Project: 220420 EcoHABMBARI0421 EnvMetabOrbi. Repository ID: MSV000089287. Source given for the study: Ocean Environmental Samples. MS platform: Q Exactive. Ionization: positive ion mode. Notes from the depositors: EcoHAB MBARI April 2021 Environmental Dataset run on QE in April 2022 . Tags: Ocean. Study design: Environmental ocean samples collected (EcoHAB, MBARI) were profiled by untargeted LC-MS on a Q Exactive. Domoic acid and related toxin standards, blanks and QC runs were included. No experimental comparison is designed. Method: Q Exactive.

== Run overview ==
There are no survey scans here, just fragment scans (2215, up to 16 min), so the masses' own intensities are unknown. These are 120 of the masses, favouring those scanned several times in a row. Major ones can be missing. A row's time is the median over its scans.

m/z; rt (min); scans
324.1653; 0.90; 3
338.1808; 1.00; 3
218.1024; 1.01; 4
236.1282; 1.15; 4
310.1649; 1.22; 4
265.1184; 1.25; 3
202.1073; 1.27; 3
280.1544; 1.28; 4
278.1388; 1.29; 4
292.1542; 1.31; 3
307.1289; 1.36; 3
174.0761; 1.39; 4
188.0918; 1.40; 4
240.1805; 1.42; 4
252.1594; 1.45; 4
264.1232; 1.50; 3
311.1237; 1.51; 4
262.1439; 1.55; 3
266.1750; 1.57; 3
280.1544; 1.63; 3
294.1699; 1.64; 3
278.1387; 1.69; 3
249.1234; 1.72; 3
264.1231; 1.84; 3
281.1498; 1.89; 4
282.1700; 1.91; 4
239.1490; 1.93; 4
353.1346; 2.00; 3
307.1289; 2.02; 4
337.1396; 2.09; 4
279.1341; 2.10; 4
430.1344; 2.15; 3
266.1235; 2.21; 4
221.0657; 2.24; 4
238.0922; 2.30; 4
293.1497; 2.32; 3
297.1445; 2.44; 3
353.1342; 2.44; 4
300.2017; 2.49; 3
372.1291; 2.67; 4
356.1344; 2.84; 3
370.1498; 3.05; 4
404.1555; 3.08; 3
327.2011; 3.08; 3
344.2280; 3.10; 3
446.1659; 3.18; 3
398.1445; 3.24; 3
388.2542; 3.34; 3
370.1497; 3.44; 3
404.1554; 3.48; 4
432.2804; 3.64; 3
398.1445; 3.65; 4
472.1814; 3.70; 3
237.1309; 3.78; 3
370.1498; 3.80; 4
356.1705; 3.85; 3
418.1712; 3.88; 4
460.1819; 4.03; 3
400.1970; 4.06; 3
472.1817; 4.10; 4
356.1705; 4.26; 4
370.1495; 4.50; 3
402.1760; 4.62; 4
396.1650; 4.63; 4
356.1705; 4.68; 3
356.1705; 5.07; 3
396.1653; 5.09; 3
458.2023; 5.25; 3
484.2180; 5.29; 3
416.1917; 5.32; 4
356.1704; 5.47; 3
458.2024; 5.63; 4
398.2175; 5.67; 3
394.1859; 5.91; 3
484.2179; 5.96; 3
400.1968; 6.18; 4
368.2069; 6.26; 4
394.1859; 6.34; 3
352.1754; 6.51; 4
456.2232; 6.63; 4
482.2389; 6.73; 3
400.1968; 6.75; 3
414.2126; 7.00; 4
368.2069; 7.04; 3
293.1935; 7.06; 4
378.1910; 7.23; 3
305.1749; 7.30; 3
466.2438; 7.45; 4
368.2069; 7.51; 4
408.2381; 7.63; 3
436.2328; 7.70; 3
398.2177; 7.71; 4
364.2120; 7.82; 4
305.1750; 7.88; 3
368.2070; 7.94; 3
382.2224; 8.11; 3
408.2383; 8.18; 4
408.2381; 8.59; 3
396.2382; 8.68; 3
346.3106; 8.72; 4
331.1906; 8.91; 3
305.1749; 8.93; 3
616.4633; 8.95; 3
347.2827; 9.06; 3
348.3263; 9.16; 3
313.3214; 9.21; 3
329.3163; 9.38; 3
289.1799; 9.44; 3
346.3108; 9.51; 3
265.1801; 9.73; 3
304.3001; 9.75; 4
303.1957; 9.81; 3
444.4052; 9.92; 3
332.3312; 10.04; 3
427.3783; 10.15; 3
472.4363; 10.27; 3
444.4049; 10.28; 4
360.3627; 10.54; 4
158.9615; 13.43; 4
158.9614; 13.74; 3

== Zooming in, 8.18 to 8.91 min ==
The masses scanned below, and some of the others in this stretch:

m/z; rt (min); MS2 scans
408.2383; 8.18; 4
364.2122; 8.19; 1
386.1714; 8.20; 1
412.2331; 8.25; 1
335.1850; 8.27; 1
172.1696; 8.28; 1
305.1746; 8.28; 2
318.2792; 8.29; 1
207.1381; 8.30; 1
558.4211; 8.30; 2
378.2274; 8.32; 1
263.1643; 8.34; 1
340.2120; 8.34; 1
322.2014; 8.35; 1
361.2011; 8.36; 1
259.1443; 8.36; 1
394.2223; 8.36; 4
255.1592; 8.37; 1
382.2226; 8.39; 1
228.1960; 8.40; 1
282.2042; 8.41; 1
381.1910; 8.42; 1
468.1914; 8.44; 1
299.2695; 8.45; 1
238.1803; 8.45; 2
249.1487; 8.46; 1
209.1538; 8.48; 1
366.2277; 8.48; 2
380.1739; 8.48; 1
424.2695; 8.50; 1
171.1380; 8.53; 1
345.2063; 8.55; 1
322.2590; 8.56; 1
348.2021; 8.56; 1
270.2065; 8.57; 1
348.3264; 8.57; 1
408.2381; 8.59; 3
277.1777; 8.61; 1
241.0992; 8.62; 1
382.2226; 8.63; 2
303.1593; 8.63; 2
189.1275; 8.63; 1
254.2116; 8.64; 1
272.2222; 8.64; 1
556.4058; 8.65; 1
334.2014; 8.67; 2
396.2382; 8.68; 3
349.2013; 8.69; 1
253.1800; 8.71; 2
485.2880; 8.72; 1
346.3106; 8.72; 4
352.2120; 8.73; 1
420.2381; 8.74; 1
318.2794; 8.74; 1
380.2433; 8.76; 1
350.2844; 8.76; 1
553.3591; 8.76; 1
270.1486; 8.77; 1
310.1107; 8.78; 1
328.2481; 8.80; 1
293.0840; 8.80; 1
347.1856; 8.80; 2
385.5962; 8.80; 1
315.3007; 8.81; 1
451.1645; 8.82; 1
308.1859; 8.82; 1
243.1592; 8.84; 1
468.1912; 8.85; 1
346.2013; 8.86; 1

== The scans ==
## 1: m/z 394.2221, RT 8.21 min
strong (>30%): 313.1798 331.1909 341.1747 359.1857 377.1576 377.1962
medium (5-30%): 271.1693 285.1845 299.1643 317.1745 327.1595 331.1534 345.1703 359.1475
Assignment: Ion C21H32NO6+, likely [M+NH4]+ of C21H28O6; structure open.
Peak formulas, by exact mass:
377.1962 C21H29O6+ (loss of NH3)
359.1857 C21H27O5+ (loss of H2O + NH3)
345.1703 C20H25O5+
341.1747 C21H25O4+ (loss of 2 H2O + NH3)
331.1909 C20H27O4+ (loss of CH5NO2)
331.1534 C19H23O5+
327.1595 C20H23O4+
317.1745 C19H25O4+ (loss of C2H7NO2)
313.1798 C20H25O3+
299.1643 C19H23O3+
285.1845 C19H25O2+ (loss of C2H7NO4)
271.1693 C18H23O2+ (loss of C3H9NO4)

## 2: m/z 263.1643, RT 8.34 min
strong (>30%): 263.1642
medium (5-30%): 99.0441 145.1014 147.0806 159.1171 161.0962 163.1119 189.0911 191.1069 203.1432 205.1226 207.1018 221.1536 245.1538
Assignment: Composition C16H23O3+; not identified further.
Peak formulas, by exact mass:
263.1642 C16H23O3+ precursor
245.1538 C16H21O2+ (loss of H2O)
221.1536 C14H21O2+ (loss of C2H2O)
207.1018 C12H15O3+ (loss of C4H8)
205.1226 C13H17O2+ (loss of C3H6O)
203.1432 C14H19O+ (loss of C2H4O2)
191.1069 C12H15O2+ (loss of C4H8O)
189.0911 C12H13O2+ (loss of C4H10O)
163.1119 C11H15O+ (loss of C5H8O2)
161.0962 C11H13O+ (loss of C5H10O2)
159.1171 C12H15+ (loss of C4H8O3)
147.0806 C10H11O+ (loss of C6H12O2)
145.1014 C11H13+ (loss of C5H10O3)
99.0441 C5H7O2+ (loss of C11H16O)

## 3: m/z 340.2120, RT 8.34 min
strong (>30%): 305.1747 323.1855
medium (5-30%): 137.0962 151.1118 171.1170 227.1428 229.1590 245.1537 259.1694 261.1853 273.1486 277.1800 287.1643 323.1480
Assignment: Ion C18H30NO5+, likely [M+NH4]+ of C18H26O5; structure open.
Peak formulas, by exact mass:
323.1855 C18H27O5+ (loss of NH3)
305.1747 C18H25O4+ (loss of H2O + NH3)
287.1643 C18H23O3+ (loss of 2 H2O + NH3)
277.1800 C17H25O3+ (loss of CH5NO2)
273.1486 C17H21O3+
261.1853 C17H25O2+ (loss of CH5NO3)
259.1694 C17H23O2+
245.1537 C16H21O2+
229.1590 C16H21O+
227.1428 C16H19O+
171.1170 C13H15+
151.1118 C10H15O+ (loss of C8H15NO4)
137.0962 C9H13O+

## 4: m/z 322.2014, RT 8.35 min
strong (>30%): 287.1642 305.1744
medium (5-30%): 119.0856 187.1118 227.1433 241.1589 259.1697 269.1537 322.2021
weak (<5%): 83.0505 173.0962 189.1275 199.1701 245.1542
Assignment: Ion C18H28NO4+, likely [M+NH4]+ of C18H24O4; structure open.
Peak formulas, by exact mass:
322.2021 C18H28NO4+ precursor
305.1744 C18H25O4+ (loss of NH3)
287.1642 C18H23O3+ (loss of H2O + NH3)
269.1537 C18H21O2+ (loss of 2 H2O + NH3)
259.1697 C17H23O2+ (loss of CH5NO2)
241.1589 C17H21O+
227.1433 C16H19O+
189.1275 C13H17O+ (loss of C5H11NO3)
187.1118 C13H15O+ (loss of C5H13NO3)
119.0856 C9H11+
Possible structures for C18H24O4 [M+NH4]+ (probability):
14% CC1=CC(=O)C(C)(CCC(=O)O)C2C3CC4CC12CC4(C)O3
13% CC(C=CC1(O)C(C)=C(C2CC2)C(=O)CC1(C)C)=CC(=O)O
6% C=CCC1=C(C)C(O)(C=CC(C)=CC(=O)O)C(C)(C)CC1=O
6% CC12CCC34CC3(CC(=O)O)C(=O)CCC4C1(C)CCC2=O
61% something else

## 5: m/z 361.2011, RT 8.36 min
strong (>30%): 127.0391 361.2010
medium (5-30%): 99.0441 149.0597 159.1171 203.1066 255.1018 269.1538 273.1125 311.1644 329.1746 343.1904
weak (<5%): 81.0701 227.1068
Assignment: Composition C21H29O5+; not identified further.
Peak formulas, by exact mass:
361.2010 C21H29O5+ precursor
343.1904 C21H27O4+ (loss of H2O)
329.1746 C20H25O4+ (loss of CH4O)
311.1644 C20H23O3+
273.1125 C16H17O4+ (loss of C5H12O)
269.1538 C18H21O2+ (loss of C3H8O3)
227.1068 C15H15O2+ (loss of C6H14O3)
203.1066 C13H15O2+ (loss of C8H14O3)
159.1171 C12H15+
149.0597 C9H9O2+
127.0391 C6H7O3+
99.0441 C5H7O2+
81.0701 C6H9+

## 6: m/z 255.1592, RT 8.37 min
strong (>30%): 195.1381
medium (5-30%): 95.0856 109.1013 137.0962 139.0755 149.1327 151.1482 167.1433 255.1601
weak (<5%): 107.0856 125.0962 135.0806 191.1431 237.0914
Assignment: Composition C14H23O4+; not identified further.
Peak formulas, by exact mass:
255.1601 C14H23O4+ precursor
195.1381 C12H19O2+ (loss of C2H4O2)
191.1431 C13H19O+ (loss of CH2O2 + H2O)
167.1433 C11H19O+ (loss of C3H4O3)
151.1482 C11H19+ (loss of C3H4O4)
149.1327 C11H17+ (loss of C3H6O4)
139.0755 C8H11O2+ (loss of C6H12O2)
137.0962 C9H13O+ (loss of C5H10O3)
135.0806 C9H11O+ (loss of C5H12O3)
125.0962 C8H13O+ (loss of C6H10O3)
109.1013 C8H13+ (loss of C6H10O4)
107.0856 C8H11+ (loss of C6H12O4)
95.0856 C7H11+ (loss of C7H12O4)

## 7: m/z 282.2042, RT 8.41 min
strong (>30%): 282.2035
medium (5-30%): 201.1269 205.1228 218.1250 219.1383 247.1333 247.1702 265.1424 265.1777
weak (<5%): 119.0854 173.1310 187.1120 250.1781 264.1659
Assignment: Best ion formula, uncertain: C14H29NNaO3+. This ion alone may not settle the call.

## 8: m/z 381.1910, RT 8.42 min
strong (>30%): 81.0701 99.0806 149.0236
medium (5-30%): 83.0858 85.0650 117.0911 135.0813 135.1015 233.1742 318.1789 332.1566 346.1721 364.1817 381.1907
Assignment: Ion C20H29O7+, likely [M+H]+ of C20H28O7; structure open.
Peak formulas, by exact mass:
381.1907 C20H29O7+ precursor
233.1742 C12H25O4+ (loss of C8H4O3)
149.0236 C8H5O3+
135.1015 C6H15O3+
135.0813 C9H11O+
117.0911 C6H13O2+
99.0806 C6H11O+
85.0650 C5H9O+
83.0858 C6H11+
81.0701 C6H9+

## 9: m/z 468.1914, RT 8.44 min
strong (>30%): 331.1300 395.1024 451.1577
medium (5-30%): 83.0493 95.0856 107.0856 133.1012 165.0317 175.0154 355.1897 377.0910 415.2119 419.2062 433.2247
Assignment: Probably not a sample metabolite as such: calcium adduct ion, CaC18H37N2O7Cl+.

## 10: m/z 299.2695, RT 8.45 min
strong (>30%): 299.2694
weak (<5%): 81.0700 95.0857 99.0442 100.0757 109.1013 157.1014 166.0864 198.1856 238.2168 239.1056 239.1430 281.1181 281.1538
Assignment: Best ion formula, uncertain: C17H35N2O2+. The call may need more than this one scan.
Peak formulas, by exact mass:
299.2694 C17H35N2O2+ precursor
238.2168 C15H28NO+ (loss of C2H7NO)
198.1856 C12H24NO+ (loss of C5H11NO)
157.1014 C12H13+
109.1013 C8H13+ (loss of C9H22N2O2)
100.0757 C5H10NO+ (loss of C12H25NO)
99.0442 C5H7O2+
95.0857 C7H11+
81.0700 C6H9+
Possible structures for C17H34N2O2 [M+H]+ (probability):
17% N-carbamoylhexadecanamide, CCCCCCCCCCCCCCCC(=O)NC(N)=O
83% something else

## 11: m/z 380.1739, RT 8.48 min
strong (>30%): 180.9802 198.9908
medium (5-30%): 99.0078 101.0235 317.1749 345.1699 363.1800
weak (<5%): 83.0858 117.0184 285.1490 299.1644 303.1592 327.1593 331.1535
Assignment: Tentatively Dicyclohexyl sulfosuccinate, O=C(CC(C(=O)OC1CCCCC1)S(=O)(=O)O)OC1CCCCC1 (C16H26O7S, [M+NH4]+).
Peak formulas, by exact mass:
198.9908 C4H7O7S+ (loss of C12H23N)
180.9802 C4H5O6S+ (loss of C12H25NO)
101.0235 C4H5O3+
99.0078 C4H3O3+
Possible structures for C16H26O7S [M+NH4]+ (probability):
62% Dicyclohexyl sulfosuccinate, O=C(CC(C(=O)OC1CCCCC1)S(=O)(=O)O)OC1CCCCC1
38% something else

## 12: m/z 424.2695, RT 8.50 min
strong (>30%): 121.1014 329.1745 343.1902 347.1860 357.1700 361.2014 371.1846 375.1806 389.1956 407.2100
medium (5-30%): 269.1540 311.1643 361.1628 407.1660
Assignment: Ion C23H38NO6+, likely [M+NH4]+ of C23H34O6; structure open.
Peak formulas, by exact mass:
361.2014 C21H29O5+
347.1860 C20H27O5+
343.1902 C21H27O4+
329.1745 C20H25O4+
311.1643 C20H23O3+
121.1014 C9H13+

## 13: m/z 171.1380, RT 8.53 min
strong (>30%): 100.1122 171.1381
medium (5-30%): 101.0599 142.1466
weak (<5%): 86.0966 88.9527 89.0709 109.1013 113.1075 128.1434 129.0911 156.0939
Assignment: Ion C10H19O2+, likely [M+H]+ of C10H18O2; structure open.

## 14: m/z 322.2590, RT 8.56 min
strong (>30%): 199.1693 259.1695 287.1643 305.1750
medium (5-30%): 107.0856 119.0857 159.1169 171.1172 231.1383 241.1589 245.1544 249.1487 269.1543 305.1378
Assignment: Composition C16H36NO5+; not identified further. Some main peaks are unassigned, so the spectrum may be mixed.

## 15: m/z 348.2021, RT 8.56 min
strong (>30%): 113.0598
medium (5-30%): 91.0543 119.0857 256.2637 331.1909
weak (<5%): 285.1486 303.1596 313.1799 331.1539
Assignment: Ranked ion formulas (unconfirmed): C16H30NO7+ 0.37. Fragments with one fitting formula: 119.0857 C9H11+, 113.0598 C6H9O2+, 91.0543 C7H7+. Often a marker: 91.0543 (benzyl or tropylium); isomers are possible.

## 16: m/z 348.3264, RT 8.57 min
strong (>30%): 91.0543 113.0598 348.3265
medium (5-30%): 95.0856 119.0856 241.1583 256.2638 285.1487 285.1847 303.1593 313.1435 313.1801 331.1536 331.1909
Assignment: Fragments with one fitting formula: 119.0856 C9H11+, 113.0598 C6H9O2+, 95.0856 C7H11+, 91.0543 C7H7+. Often a marker: 91.0543 (benzyl or tropylium); isomers are possible.

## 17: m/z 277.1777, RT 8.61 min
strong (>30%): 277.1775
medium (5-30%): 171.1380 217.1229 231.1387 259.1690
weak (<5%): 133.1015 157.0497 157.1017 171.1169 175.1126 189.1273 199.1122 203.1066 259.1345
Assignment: Best ion formula, uncertain: C15H26NaO3+. The call may need more than this one scan.
Peak formulas, by exact mass:
277.1775 C15H26NaO3+ precursor
189.1273 C13H17O+
175.1126 C12H15O+
171.1380 C10H19O2+ (loss of C5H7NaO)
171.1169 C13H15+
157.1017 C12H13+
133.1015 C10H13+
Possible structures for C15H26O3 [M+Na]+ (probability):
27% 6-Acetoxydihydrotheaspirane, CC(=O)OC1(C)CCCC(C)(C)C12CCC(C)O2
73% something else

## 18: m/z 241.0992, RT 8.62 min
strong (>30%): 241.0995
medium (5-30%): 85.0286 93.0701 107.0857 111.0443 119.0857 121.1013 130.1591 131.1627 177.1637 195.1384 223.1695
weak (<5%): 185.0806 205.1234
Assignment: Mass differences fit HCl to 205.1234. Fragments with one fitting formula: 121.1013 C9H13+, 119.0857 C9H11+, 111.0443 C6H7O2+, 107.0857 C8H11+, 93.0701 C7H9+, 85.0286 C4H5O2+.

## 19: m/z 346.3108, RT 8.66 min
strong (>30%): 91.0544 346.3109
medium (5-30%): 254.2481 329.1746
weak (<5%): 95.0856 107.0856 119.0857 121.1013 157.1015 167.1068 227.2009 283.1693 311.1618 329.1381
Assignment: Tentatively CC(=O)CCCCCCCCCCCC[N+](C)(C)Cc1ccccc1 or a related isomer (C23H40NO, [M]+).
Peak formulas, by exact mass:
346.3109 C23H40NO+ precursor
254.2481 C16H32NO+ (loss of C7H8)
157.1015 C12H13+
119.0857 C9H11+
91.0544 C7H7+

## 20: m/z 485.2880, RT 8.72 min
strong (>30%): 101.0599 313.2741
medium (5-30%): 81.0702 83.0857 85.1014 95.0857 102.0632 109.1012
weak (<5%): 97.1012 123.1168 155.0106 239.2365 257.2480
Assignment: Probably LPG 16:0, C22H45O9P, as [M+H]+.
Peak formulas, by exact mass:
313.2741 C19H37O3+ (loss of C3H9O6P)
109.1012 C8H13+
101.0599 C5H9O2+
95.0857 C7H11+
85.1014 C6H13+
83.0857 C6H11+
81.0702 C6H9+

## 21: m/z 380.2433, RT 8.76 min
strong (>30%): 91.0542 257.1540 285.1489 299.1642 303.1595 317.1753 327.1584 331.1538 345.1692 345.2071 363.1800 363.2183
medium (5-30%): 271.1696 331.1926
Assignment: Ion C21H34NO5+, likely [M+NH4]+ of C21H30O5; structure open.
Peak formulas, by exact mass:
345.2071 C21H29O4+ (loss of H2O + NH3)
317.1753 C19H25O4+
303.1595 C18H23O4+
299.1642 C19H23O3+
285.1489 C18H21O3+
271.1696 C18H23O2+
91.0542 C7H7+

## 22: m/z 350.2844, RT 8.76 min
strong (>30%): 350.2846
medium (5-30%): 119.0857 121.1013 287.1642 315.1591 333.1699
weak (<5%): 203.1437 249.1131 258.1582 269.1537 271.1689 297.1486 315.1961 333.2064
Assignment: Fragments with one fitting formula: 121.1013 C9H13+, 119.0857 C9H11+.

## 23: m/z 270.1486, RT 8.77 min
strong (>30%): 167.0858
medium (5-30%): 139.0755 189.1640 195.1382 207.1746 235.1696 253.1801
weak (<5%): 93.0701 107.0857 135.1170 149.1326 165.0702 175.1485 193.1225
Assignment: Best ion formula, uncertain: C17H20NO2+.
Peak formulas, by exact mass:
167.0858 C13H11+ (loss of C4H9NO2)
139.0755 C8H11O2+ (loss of C9H9N)

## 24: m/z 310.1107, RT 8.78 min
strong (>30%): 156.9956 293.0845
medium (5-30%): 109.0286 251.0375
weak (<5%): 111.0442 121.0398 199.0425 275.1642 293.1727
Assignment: Tentatively 4-((4-Isopropoxyphenyl)sulfonyl)phenol, CC(C)Oc1ccc(S(=O)(=O)c2ccc(O)cc2)cc1 (C15H16O4S, [M+NH4]+). Class: Benzene and substituted derivatives.
Peak formulas, by exact mass:
293.0845 C15H17O4S+ (loss of NH3)
251.0375 C12H11O4S+ (loss of C3H9N)
156.9956 C6H5O3S+ (loss of C9H15NO)
109.0286 C6H5O2+
Possible structures for C15H16O4S [M+NH4]+ (probability):
60% 4-((4-Isopropoxyphenyl)sulfonyl)phenol, CC(C)Oc1ccc(S(=O)(=O)c2ccc(O)cc2)cc1
40% something else

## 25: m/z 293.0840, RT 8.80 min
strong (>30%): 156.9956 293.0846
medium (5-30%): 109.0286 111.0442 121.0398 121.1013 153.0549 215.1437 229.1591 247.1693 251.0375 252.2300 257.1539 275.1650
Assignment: Elutes with scan 24, and together they fit one molecule, C15H16O4S, as [M+NH4]+ there and [M+H]+ here. Likely 4-((4-Isopropoxyphenyl)sulfonyl)phenol, CC(C)Oc1ccc(S(=O)(=O)c2ccc(O)cc2)cc1 or a close isomer (C15H16O4S, [M+H]+). Class: Benzene and substituted derivatives.
Peak formulas, by exact mass:
293.0846 C15H17O4S+ precursor
251.0375 C12H11O4S+ (loss of C3H6)
156.9956 C6H5O3S+ (loss of C9H12O)
153.0549 C8H9O3+ (loss of C7H8OS)
121.1013 C9H13+ (loss of C6H4O4S)
111.0442 C6H7O2+ (loss of C9H10O2S)
109.0286 C6H5O2+ (loss of C9H12O2S)
Possible structures for C15H16O4S [M+H]+ (probability):
35% 4-((4-Isopropoxyphenyl)sulfonyl)phenol, CC(C)Oc1ccc(S(=O)(=O)c2ccc(O)cc2)cc1
65% something else

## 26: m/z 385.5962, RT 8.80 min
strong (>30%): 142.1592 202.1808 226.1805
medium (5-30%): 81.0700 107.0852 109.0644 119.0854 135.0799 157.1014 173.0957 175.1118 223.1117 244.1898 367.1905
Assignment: Fragments with one fitting formula: 157.1014 C12H13+, 142.1592 C9H20N+, 119.0854 C9H11+, 109.0644 C7H9O+, 107.0852 C8H11+, 81.0700 C6H9+.

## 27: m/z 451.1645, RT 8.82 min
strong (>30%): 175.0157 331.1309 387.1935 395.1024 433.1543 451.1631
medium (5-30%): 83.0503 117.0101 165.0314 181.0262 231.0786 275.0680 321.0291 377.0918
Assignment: Ranked ion formulas (unconfirmed): C19H33O8P2+ 0.79; C24H29NaO5P+ 0.10. If right, neutral C19H32O8P2, [M+H]+. Under C19H33O8P2+: assigned ions: 433.1543 C19H31O7P2+, 395.1024 C15H25O8P2+, 377.0918 C15H23O7P2+, 321.0291 C11H15O7P2+, 231.0786 C10H16O4P+, 181.0262 C5H10O5P+, 175.0157 C6H8O4P+, 165.0314 C5H10O4P+. Mass differences fit H2O to 433.1543, C4H8 to 395.1024.

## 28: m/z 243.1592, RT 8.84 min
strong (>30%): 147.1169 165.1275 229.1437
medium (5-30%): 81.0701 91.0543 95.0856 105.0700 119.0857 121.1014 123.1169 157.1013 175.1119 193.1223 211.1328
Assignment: Tentatively the lipid FA 12:2;O2 methyl ester (C13H22O4, [M+H]+).
Peak formulas, by exact mass:
229.1437 C12H21O4+ (loss of CH2)
211.1328 C12H19O3+ (loss of CH4O)
193.1223 C12H17O2+
175.1119 C12H15O+
165.1275 C11H17O+ (loss of C2H6O3)
157.1013 C12H13+
147.1169 C11H15+
123.1169 C9H15+ (loss of C4H8O4)
121.1014 C9H13+ (loss of C4H10O4)
119.0857 C9H11+
105.0700 C8H9+
95.0856 C7H11+ (loss of C6H12O4)
91.0543 C7H7+
81.0701 C6H9+ (loss of C7H14O4)

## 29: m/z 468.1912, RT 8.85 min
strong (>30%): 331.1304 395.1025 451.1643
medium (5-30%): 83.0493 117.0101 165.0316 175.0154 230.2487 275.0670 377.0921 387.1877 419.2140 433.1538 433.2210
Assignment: Mass differences fit NH3 to 451.1643, H2O + NH3 to 433.1538. Fragments with one fitting formula: 83.0493 C5H7O+.

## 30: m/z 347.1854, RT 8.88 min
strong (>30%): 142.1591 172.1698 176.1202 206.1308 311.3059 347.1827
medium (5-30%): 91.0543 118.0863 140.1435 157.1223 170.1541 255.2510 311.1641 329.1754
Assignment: Ion C20H27O5+, likely [M+H]+ of C20H26O5; structure open.

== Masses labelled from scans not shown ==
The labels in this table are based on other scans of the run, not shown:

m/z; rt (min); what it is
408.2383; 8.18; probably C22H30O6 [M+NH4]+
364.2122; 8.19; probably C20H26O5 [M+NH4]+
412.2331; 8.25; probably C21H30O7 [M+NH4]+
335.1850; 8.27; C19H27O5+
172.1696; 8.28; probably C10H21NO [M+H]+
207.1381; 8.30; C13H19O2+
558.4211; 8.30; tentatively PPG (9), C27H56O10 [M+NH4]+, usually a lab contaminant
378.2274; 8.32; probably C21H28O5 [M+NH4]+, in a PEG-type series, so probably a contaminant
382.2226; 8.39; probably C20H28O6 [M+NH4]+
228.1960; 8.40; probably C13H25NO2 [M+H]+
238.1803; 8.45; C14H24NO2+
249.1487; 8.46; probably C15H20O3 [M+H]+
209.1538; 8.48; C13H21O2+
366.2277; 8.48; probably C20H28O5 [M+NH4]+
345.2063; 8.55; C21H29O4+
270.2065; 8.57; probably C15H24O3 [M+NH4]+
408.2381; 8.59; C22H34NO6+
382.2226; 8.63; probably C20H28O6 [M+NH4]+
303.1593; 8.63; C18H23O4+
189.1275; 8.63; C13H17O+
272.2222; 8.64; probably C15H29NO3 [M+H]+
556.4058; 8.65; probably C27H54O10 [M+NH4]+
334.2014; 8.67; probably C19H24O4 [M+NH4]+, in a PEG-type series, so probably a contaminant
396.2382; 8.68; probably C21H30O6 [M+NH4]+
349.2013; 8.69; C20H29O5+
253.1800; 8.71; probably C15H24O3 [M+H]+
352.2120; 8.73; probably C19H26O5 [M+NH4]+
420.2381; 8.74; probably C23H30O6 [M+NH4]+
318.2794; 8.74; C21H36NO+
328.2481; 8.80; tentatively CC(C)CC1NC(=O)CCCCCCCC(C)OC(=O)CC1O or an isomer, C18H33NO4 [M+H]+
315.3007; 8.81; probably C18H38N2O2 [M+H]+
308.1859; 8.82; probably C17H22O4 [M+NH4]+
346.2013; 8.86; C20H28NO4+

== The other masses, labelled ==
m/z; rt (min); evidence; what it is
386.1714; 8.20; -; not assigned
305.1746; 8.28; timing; probably [M+H-H2O]+ of the molecule that gives 340.2120 (C18H26O5)
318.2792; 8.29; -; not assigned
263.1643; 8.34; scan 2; C16H23O3+
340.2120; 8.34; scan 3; probably C18H26O5 [M+NH4]+
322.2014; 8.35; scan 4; probably C18H24O4 [M+NH4]+
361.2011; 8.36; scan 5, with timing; probably [M+H]+ of the molecule that gives 378.2274 (C21H28O5), in a PEG-type series, so probably a contaminant
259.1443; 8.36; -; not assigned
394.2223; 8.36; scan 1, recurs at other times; probably C21H28O6 [M+NH4]+ (perhaps background, or a peak's tail)
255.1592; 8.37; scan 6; C14H23O4+
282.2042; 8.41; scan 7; tentatively C14H29NNaO3+
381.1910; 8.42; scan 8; probably C20H28O7 [M+H]+
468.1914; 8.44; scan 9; probably a calcium adduct ion
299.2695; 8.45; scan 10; tentatively C17H35N2O2+
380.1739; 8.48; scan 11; tentatively Dicyclohexyl sulfosuccinate, C16H26O7S [M+NH4]+, usually a lab contaminant
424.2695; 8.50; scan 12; probably C23H34O6 [M+NH4]+
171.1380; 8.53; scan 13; probably C10H18O2 [M+H]+
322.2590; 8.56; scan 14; probably C16H36NO5+ (the spectrum may be mixed)
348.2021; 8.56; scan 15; not assigned
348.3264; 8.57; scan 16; not assigned
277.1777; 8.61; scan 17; tentatively C15H26NaO3+
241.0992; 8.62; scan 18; not assigned
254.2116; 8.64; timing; probably [M+H-H2O]+ of the molecule that gives 272.2222 (C15H29NO3)
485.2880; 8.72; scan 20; likely LPG 16:0, C22H45O9P [M+H]+
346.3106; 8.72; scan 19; tentatively CC(=O)CCCCCCCCCCCC[N+](C)(C)Cc1ccccc1 or an isomer, C23H40NO [M]+, usually a lab contaminant
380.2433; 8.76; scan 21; probably C21H30O5 [M+NH4]+
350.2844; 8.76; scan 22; not assigned
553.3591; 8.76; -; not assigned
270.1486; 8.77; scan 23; tentatively C17H20NO2+
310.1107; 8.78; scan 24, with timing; probably [M+NH4]+ of the molecule that gives 293.0840 (likely 4-((4-Isopropoxyphenyl)sulfonyl)phenol or an isomer), usually a lab contaminant
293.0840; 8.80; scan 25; likely 4-((4-Isopropoxyphenyl)sulfonyl)phenol or an isomer, C15H16O4S [M+H]+, usually a lab contaminant
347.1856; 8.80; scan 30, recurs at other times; probably C20H26O5 [M+H]+ (perhaps background, or a peak's tail)
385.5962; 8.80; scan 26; not assigned
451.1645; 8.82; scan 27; not assigned
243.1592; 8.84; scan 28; tentatively FA 12:2;O2 methyl ester, C13H22O4 [M+H]+
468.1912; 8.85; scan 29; not assigned

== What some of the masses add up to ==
- At 8.32 min, 2 masses probably come from one molecule, C21H28O5, in a PEG-type series, so probably a contaminant: 378.2274 [M+NH4]+ and 361.2011 [M+H]+.
- At 8.34 min, 2 masses probably come from one molecule, C18H26O5: 340.2120 [M+NH4]+ and 305.1746 [M+H-H2O]+.
- At 8.64 min, 2 masses probably come from one molecule, C15H29NO3: 272.2222 [M+H]+ and 254.2116 [M+H-H2O]+.
- At 8.80 min, 2 masses probably come from one molecule, likely 4-((4-Isopropoxyphenyl)sulfonyl)phenol or an isomer (C15H16O4S), usually a lab contaminant: 293.0840 [M+H]+ and 310.1107 [M+NH4]+.